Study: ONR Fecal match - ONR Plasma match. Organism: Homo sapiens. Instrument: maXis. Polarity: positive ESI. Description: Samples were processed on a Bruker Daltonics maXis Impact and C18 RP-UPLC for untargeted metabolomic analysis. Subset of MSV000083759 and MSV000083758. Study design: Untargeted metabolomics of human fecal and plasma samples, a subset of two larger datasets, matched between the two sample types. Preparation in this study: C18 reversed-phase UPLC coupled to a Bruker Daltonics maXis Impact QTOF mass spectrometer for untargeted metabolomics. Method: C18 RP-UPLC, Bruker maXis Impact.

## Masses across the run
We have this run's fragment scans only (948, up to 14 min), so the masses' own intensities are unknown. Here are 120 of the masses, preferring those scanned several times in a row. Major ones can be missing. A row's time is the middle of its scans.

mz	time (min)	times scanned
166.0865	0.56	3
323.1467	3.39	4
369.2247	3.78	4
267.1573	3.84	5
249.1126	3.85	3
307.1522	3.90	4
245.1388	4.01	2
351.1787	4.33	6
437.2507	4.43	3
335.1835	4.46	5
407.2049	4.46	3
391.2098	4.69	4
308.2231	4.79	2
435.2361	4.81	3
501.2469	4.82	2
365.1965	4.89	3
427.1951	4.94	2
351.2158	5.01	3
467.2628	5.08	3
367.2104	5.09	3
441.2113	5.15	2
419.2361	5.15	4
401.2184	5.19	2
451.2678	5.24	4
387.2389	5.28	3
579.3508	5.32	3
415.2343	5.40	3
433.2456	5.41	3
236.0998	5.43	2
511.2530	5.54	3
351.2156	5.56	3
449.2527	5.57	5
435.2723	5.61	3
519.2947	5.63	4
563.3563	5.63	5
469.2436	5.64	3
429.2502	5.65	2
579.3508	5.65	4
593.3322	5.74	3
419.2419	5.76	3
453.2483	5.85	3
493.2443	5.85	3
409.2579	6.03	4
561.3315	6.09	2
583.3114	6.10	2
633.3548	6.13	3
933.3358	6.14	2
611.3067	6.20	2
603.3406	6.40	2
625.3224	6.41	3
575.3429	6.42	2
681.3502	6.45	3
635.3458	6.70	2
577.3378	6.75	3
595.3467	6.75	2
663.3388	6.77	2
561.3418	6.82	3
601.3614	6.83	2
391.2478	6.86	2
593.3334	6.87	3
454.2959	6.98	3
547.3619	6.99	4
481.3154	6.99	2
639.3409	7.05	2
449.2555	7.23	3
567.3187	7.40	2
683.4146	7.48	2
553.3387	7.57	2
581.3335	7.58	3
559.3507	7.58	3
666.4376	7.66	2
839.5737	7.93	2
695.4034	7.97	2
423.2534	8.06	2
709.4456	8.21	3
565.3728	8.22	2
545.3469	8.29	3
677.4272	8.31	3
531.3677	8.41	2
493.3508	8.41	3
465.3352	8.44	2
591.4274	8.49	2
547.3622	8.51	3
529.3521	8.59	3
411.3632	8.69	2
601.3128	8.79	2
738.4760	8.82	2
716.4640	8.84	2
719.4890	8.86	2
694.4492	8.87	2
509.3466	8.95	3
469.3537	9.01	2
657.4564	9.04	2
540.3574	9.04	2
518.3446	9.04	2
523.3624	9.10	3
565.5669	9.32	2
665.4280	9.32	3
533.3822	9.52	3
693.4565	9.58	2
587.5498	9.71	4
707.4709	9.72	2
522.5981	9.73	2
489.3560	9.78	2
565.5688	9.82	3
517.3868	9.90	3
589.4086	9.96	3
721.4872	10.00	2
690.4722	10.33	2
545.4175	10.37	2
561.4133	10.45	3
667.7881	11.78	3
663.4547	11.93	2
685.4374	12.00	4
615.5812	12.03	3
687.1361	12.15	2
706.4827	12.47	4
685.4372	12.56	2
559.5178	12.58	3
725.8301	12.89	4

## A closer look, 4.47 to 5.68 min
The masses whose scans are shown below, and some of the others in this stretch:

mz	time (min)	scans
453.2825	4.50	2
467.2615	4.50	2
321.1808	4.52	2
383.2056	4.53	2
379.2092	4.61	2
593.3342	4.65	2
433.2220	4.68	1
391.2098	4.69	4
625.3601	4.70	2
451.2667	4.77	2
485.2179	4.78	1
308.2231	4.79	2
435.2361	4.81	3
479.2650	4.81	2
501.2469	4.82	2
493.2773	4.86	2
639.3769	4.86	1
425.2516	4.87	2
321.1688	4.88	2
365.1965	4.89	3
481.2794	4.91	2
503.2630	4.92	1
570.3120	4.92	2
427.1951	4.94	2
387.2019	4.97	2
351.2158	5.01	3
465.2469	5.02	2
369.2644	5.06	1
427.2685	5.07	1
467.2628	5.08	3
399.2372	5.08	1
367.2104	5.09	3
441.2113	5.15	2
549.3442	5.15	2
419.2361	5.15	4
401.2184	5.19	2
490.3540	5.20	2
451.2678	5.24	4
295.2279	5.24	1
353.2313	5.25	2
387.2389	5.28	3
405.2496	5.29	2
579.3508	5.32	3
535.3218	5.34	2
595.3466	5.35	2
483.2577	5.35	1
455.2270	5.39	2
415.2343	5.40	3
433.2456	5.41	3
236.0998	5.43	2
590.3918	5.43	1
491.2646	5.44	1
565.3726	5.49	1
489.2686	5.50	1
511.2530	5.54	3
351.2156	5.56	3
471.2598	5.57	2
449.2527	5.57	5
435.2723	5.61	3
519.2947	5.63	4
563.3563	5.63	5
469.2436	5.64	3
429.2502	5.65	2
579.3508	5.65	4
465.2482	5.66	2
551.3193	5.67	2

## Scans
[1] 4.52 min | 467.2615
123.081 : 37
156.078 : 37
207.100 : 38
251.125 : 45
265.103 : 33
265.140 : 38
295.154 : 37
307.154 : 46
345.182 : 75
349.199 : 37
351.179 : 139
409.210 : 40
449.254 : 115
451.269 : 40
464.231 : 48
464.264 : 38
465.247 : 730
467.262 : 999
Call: Level 4: C21H34N6O6 | [M+H]+.
Assigned peaks: 123.081 C8H11O+ | 156.078 C6H10N3O2+ | 207.100 C8H11N6O+ | 345.182 C19H25N2O4+ loss of C2H10N4O2 | 349.199 C16H25N6O3+ loss of C5H10O3 | 409.210 C19H29N4O6+ loss of C2H6N2 | 449.254 C21H33N6O5+ loss of H2O | 467.262 C21H35N6O6+ precursor

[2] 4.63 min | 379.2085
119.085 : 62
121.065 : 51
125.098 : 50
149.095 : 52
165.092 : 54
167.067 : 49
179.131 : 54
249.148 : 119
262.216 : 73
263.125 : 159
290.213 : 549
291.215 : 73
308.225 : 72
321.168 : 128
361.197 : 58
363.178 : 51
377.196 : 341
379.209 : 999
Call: Tentative composition C19H32NaO6+. A better scan would help confirm this.

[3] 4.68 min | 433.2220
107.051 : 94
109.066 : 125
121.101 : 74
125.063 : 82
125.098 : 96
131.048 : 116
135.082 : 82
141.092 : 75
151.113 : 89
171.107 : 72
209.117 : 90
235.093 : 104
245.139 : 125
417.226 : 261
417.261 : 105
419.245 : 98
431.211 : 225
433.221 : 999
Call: Tentative composition C24H33O7+.

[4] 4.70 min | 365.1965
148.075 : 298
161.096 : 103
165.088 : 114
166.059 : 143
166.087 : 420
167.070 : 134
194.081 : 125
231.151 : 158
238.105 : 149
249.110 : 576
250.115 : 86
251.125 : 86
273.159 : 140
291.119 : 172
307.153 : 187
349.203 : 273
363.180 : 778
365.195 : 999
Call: Tentative composition C20H29O6+. This spectrum alone may not be enough to confirm it.

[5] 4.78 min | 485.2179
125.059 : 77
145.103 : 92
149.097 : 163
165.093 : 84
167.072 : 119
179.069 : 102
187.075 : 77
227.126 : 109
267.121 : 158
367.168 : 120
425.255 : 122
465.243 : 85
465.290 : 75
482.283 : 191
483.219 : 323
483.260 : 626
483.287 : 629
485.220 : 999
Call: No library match. No formula scored well. Low-mass fragments fit 149.097 C10H13O+, 145.103 C11H13+.

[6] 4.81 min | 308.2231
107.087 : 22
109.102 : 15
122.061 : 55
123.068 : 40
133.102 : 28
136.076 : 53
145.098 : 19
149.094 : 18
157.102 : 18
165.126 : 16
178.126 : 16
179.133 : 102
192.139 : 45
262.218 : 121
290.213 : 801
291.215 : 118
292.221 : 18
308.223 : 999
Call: Likely formula C18H29NO3 ([M+H]+, ion C18H30NO3+).
Assigned peaks: 122.061 C7H8NO+ loss of C11H22O2 | 136.076 C8H10NO+ loss of C10H20O2 | 192.139 C12H18NO+ loss of C6H12O2 | 262.218 C17H28NO+ loss of CH2O2 | 290.213 C18H28NO2+ loss of H2O | 308.223 C18H30NO3+ precursor

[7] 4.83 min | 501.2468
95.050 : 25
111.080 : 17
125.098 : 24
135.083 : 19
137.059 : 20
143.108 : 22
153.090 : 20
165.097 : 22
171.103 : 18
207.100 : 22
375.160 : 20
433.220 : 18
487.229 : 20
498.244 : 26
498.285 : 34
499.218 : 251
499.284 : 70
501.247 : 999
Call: The ion is C26H38NaO8+. Another ion of the same compound would help confirm this.

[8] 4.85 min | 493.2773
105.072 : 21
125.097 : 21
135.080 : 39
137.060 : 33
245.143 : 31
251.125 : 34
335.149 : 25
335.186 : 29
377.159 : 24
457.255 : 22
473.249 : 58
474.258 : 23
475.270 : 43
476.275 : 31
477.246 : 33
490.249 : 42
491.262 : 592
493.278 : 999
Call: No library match. Candidate ion formulas, none certain: C22H41N2O10+ 0.63. Top candidate: [M+H]+ of C22H40N2O10. If C22H41N2O10+: assigned ions: 477.246 C21H37N2O10+, 475.270 C22H39N2O9+, 377.159 C15H25N2O9+, 335.186 C19H27O5+, 251.125 C9H19N2O6+, 137.060 C8H9O2+, 135.080 C9H11O+.

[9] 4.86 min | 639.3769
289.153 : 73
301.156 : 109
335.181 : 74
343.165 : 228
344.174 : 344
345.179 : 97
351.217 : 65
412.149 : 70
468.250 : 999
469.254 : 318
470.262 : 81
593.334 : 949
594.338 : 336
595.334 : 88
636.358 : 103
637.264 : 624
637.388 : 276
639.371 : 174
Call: Likely formula C35H50N4O7 ([M+H]+, ion C35H51N4O7+).
Assigned peaks: 289.153 C11H21N4O5+ | 301.156 C17H21N2O3+ | 412.149 C21H22N3O6+ | 468.250 C26H34N3O5+ loss of C9H17NO2 | 593.334 C33H45N4O6+ loss of C2H6O | 639.371 C35H51N4O7+ precursor

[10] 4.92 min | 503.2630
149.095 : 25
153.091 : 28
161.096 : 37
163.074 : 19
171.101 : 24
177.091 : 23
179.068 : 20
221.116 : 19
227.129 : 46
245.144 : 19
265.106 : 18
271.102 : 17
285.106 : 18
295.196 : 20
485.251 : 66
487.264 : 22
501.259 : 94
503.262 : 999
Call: Tentative composition C26H40NaO8+. Another ion of the same compound would help confirm this.
Assigned peaks: 153.091 C9H13O2+ | 161.096 C11H13O+ | 163.074 C8H12NaO2+ | 171.101 C9H15O3+ | 177.091 C11H13O2+ | 179.068 C8H12NaO3+ | 227.129 C12H19O4+ | 265.106 C12H18NaO5+ | 485.251 C26H38NaO7+ loss of H2O

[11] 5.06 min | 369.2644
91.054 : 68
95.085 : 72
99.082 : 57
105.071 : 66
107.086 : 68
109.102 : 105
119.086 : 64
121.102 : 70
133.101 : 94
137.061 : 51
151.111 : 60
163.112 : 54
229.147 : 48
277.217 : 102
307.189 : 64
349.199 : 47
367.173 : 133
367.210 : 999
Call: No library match. No formula scored well. Low-mass fragments fit 121.102 C9H13+, 119.086 C9H11+, 109.102 C8H13+, 107.086 C8H11+, 105.071 C8H9+.

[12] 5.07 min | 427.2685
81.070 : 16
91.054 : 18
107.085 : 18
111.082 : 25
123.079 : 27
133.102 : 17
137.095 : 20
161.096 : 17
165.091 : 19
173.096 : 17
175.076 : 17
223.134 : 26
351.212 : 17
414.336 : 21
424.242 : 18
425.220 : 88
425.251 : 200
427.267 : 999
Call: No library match. No formula scored well. Low-mass fragments fit 133.102 C10H13+, 111.082 C7H11O+.

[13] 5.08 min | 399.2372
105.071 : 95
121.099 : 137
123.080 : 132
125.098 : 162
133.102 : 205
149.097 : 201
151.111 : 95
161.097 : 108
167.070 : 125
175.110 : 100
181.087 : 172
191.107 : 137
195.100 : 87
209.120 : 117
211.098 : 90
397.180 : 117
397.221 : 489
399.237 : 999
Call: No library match. No formula scored well. Low-mass fragments fit 133.102 C10H13+, 105.071 C8H9+.

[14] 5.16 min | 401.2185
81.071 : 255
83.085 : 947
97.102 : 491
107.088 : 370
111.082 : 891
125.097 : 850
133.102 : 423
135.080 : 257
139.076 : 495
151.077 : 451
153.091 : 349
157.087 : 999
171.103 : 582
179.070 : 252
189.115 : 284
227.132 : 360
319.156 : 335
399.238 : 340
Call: The ion is C20H33O8+.
Assigned peaks: 81.071 C6H9+ | 83.085 C6H11+ | 97.102 C7H13+ | 111.082 C7H11O+ | 133.102 C10H13+ | 135.080 C9H11O+ | 139.076 C8H11O2+ | 151.077 C9H11O2+ | 153.091 C9H13O2+ | 157.087 C8H13O3+ | 171.103 C9H15O3+ | 179.070 C10H11O3+ | 319.156 C18H23O5+

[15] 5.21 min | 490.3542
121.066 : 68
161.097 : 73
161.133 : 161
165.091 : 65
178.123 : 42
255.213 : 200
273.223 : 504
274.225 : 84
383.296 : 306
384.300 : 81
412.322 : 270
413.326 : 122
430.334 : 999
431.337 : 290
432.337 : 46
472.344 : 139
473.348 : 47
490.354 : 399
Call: Likely formula C29H47NO5 ([M+H]+, ion C29H48NO5+). Class: Steroids and steroid derivatives.
Assigned peaks: 121.066 C8H9O+ | 161.097 C11H13O+ | 161.133 C12H17+ | 165.091 C10H13O2+ | 178.123 C11H16NO+ | 255.213 C19H27+ | 273.223 C19H29O+ | 383.296 C26H39O2+ loss of C3H9NO3 | 412.322 C27H42NO2+ loss of C2H6O3 | 430.334 C27H44NO3+ loss of C2H4O2 | 472.344 C29H46NO4+ loss of H2O | 490.354 C29H48NO5+ precursor
Chance of each structure for C29H47NO5 [M+H]+: CC(=O)OC1CC(CO)CNC12OC1CC3C4CCC5CC(O)CCC5(C)C4CCC3(C)C1C2C (in silico): 0.15 | CC(=O)OC1CCC2(C)C(CCC3C2CCC2(C)C3CC3OC4(NCC(CO)CC4O)C(C)C32)C1 (in silico): 0.03 | something else: 0.82

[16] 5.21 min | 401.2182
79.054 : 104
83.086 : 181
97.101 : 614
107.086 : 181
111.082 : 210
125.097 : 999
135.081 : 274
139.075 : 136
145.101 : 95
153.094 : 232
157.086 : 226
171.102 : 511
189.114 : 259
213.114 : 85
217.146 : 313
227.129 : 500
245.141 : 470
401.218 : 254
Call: Tentative composition C20H33O8+.
Assigned peaks: 79.054 C6H7+ | 83.086 C6H11+ | 97.101 C7H13+ | 107.086 C8H11+ | 111.082 C7H11O+ | 135.081 C9H11O+ | 139.075 C8H11O2+ | 145.101 C11H13+ | 157.086 C8H13O3+ | 171.102 C9H15O3+ | 189.114 C9H17O4+ | 213.114 C11H17O4+ loss of C9H16O4 | 217.146 C11H21O4+ loss of C9H12O4 | 227.129 C12H19O4+ loss of C8H14O4 | 245.141 C12H21O5+ loss of C8H12O3

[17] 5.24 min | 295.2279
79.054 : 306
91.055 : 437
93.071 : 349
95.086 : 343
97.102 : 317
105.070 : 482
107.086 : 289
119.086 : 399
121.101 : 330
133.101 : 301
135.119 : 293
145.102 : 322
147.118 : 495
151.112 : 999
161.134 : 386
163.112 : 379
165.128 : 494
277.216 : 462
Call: A weak lead: FA 18:3;O, C18H30O3, [M+H]+.
Assigned peaks: 79.054 C6H7+ | 91.055 C7H7+ | 93.071 C7H9+ | 95.086 C7H11+ | 97.102 C7H13+ loss of C11H18O3 | 105.070 C8H9+ loss of C10H22O3 | 107.086 C8H11+ loss of C10H20O3 | 119.086 C9H11+ loss of C9H20O3 | 121.101 C9H13+ loss of C9H18O3 | 133.101 C10H13+ loss of C8H18O3 | 135.119 C10H15+ loss of C8H16O3 | 145.102 C11H13+ | 147.118 C11H15+ loss of C7H16O3 | 151.112 C10H15O+ loss of C8H16O2 | 161.134 C12H17+ loss of C6H14O3 | 163.112 C11H15O+ loss of C7H16O2 | 165.128 C11H17O+ loss of C7H14O2 | 277.216 C18H29O2+ loss of H2O

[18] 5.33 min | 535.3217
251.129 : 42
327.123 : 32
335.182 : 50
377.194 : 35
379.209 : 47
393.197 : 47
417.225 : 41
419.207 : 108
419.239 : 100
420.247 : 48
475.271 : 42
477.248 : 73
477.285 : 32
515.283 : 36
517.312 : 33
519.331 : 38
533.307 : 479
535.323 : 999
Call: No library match. Candidate ion formulas, none certain: C25H47N2O10+ 0.19.

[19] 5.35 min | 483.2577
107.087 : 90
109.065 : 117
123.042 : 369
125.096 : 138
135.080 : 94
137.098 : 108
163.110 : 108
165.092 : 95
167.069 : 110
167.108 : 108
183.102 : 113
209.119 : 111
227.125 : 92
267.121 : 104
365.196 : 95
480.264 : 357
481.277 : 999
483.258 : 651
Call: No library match. No formula scored well. Low-mass fragments fit 137.098 C9H13O+, 107.087 C8H11+.

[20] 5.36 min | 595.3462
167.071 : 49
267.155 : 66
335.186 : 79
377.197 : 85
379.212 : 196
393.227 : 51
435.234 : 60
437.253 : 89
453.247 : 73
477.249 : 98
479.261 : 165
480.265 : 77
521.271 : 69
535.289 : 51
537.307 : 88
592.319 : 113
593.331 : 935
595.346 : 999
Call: Tentative composition C30H52NaO10+.

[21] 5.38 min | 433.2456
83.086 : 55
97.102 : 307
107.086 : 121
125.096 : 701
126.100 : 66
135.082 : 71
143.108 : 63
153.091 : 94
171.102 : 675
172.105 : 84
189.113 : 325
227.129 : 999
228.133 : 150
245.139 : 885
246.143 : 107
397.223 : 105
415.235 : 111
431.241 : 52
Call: Tentative composition C21H37O9+.
Assigned peaks: 83.086 C6H11+ | 97.102 C7H13+ | 107.086 C8H11+ | 135.082 C9H11O+ | 143.108 C8H15O2+ | 153.091 C9H13O2+ | 171.102 C9H15O3+ | 189.113 C9H17O4+ | 227.129 C12H19O4+ | 245.139 C12H21O5+ loss of C9H16O4 | 397.223 C21H33O7+ loss of 2 H2O | 415.235 C21H35O8+ loss of H2O

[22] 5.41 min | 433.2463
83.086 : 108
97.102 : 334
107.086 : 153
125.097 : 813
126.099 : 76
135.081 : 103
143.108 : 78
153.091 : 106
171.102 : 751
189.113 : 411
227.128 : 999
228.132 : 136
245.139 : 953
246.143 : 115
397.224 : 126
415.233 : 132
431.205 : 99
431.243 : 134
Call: Tentative composition C21H37O9+.
Assigned peaks: 83.086 C6H11+ | 97.102 C7H13+ | 107.086 C8H11+ | 135.081 C9H11O+ | 143.108 C8H15O2+ | 153.091 C9H13O2+ | 171.102 C9H15O3+ | 189.113 C9H17O4+ | 227.128 C12H19O4+ | 245.139 C12H21O5+ loss of C9H16O4 | 397.224 C21H33O7+ loss of 2 H2O | 415.233 C21H35O8+ loss of H2O

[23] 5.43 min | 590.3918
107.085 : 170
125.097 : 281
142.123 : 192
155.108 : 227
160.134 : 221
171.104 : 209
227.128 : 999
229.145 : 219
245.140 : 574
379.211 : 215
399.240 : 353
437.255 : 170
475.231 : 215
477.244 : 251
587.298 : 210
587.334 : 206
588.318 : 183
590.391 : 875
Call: Tentative composition C30H56NO10+.
Assigned peaks: 107.085 C8H11+ | 142.123 C8H16NO+ | 155.108 C9H15O2+ | 160.134 C8H18NO2+ | 171.104 C9H15O3+ | 227.128 C12H19O4+ | 229.145 C12H21O4+ | 245.140 C12H21O5+ | 399.240 C21H35O7+ loss of C9H21NO3 | 590.391 C30H56NO10+ precursor

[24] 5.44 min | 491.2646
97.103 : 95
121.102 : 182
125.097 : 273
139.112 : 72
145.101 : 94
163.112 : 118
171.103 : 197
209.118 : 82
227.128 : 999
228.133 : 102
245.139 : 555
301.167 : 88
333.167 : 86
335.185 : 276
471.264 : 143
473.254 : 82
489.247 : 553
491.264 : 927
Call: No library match. Candidate ion formulas, none certain: C27H39O8+ 0.80. If C27H39O8+: fragments: 473.254 C27H37O7+, 335.185 C19H27O5+, 301.167 C15H25O6+, 245.139 C12H21O5+, 227.128 C12H19O4+, 209.118 C12H17O3+, 171.103 C9H15O3+, 163.112 C11H15O+, 145.101 C11H13+, 139.112 C9H15O+, 121.102 C9H13+.

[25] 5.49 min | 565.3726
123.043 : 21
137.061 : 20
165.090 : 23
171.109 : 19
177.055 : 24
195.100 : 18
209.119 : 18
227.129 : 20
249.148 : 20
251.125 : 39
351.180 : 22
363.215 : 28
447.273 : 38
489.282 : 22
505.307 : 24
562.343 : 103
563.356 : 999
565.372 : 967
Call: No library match. No formula scored well.

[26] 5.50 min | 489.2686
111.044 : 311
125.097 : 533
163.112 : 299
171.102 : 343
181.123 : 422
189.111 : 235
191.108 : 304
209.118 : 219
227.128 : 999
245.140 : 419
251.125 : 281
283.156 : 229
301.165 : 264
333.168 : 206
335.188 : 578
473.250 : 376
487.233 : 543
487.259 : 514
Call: Tentative composition C24H41O10+.
Assigned peaks: 111.044 C6H7O2+ | 163.112 C11H15O+ | 171.102 C9H15O3+ | 181.123 C11H17O2+ | 191.108 C12H15O2+ | 209.118 C12H17O3+ | 227.128 C12H19O4+ | 245.140 C12H21O5+ | 283.156 C15H23O5+ | 301.165 C15H25O6+ loss of C9H16O4

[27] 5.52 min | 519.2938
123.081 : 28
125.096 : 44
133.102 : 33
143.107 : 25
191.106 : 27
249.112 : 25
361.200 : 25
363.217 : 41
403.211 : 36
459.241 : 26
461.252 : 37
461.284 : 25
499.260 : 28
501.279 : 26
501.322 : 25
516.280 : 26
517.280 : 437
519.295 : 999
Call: Tentative composition C27H44NaO8+.

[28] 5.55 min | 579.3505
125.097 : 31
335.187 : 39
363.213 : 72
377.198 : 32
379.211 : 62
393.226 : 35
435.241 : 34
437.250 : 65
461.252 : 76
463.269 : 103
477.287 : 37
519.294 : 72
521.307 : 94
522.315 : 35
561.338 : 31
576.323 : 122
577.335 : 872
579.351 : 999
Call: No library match. No formula scored well.

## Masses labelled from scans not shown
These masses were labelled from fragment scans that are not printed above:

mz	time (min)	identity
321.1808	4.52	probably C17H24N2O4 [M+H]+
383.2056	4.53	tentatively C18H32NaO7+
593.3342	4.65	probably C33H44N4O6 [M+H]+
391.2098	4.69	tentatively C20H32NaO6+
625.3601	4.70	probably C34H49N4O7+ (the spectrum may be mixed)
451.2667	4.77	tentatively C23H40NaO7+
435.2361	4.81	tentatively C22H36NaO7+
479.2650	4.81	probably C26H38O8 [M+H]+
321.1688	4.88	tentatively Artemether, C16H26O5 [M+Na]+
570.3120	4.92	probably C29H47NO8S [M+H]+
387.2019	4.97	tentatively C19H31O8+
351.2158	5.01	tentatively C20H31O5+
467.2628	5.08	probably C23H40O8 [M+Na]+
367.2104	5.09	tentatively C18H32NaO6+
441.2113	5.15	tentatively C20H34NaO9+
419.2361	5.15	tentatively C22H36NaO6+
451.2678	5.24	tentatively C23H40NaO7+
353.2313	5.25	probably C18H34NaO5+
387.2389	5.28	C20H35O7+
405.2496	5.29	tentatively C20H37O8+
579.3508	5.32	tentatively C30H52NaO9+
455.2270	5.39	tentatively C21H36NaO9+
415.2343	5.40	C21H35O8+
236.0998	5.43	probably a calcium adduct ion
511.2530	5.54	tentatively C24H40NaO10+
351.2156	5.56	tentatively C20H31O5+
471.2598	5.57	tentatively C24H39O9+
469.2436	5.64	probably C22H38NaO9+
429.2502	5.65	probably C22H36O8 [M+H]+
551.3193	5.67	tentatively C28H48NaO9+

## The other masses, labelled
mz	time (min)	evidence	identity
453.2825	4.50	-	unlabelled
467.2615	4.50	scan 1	probably C21H34N6O6 [M+H]+
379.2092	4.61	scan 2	tentatively C19H32NaO6+
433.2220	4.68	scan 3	tentatively C24H33O7+
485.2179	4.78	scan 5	unlabelled
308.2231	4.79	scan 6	probably C18H29NO3 [M+H]+
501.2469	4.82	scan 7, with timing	probably [M+Na]+ of the molecule that gives 479.2650 (C26H38O8)
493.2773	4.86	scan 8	unlabelled
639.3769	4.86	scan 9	probably C35H50N4O7 [M+H]+
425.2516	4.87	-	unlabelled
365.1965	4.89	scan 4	tentatively C20H29O6+
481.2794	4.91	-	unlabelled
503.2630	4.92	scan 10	tentatively C26H40NaO8+
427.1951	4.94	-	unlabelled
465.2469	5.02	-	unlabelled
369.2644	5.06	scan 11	unlabelled
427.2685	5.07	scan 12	unlabelled
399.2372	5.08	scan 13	unlabelled
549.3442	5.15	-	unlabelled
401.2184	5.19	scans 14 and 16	C20H33O8+
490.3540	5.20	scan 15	probably C29H47NO5 [M+H]+
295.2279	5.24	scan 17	tentatively FA 18:3;O, C18H30O3 [M+H]+
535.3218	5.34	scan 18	unlabelled
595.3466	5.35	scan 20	tentatively C30H52NaO10+
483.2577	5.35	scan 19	unlabelled
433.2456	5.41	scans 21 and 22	tentatively C21H37O9+
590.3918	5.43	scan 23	tentatively C30H56NO10+
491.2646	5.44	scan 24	unlabelled
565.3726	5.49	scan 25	unlabelled
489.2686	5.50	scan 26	tentatively C24H41O10+
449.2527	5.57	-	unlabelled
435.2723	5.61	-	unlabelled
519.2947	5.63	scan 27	tentatively C27H44NaO8+
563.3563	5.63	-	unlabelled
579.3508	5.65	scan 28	unlabelled
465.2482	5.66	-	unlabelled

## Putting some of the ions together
- At 4.81 min, 2 masses probably come from one molecule, C26H38O8: 479.2650 [M+H]+ and 501.2469 [M+Na]+.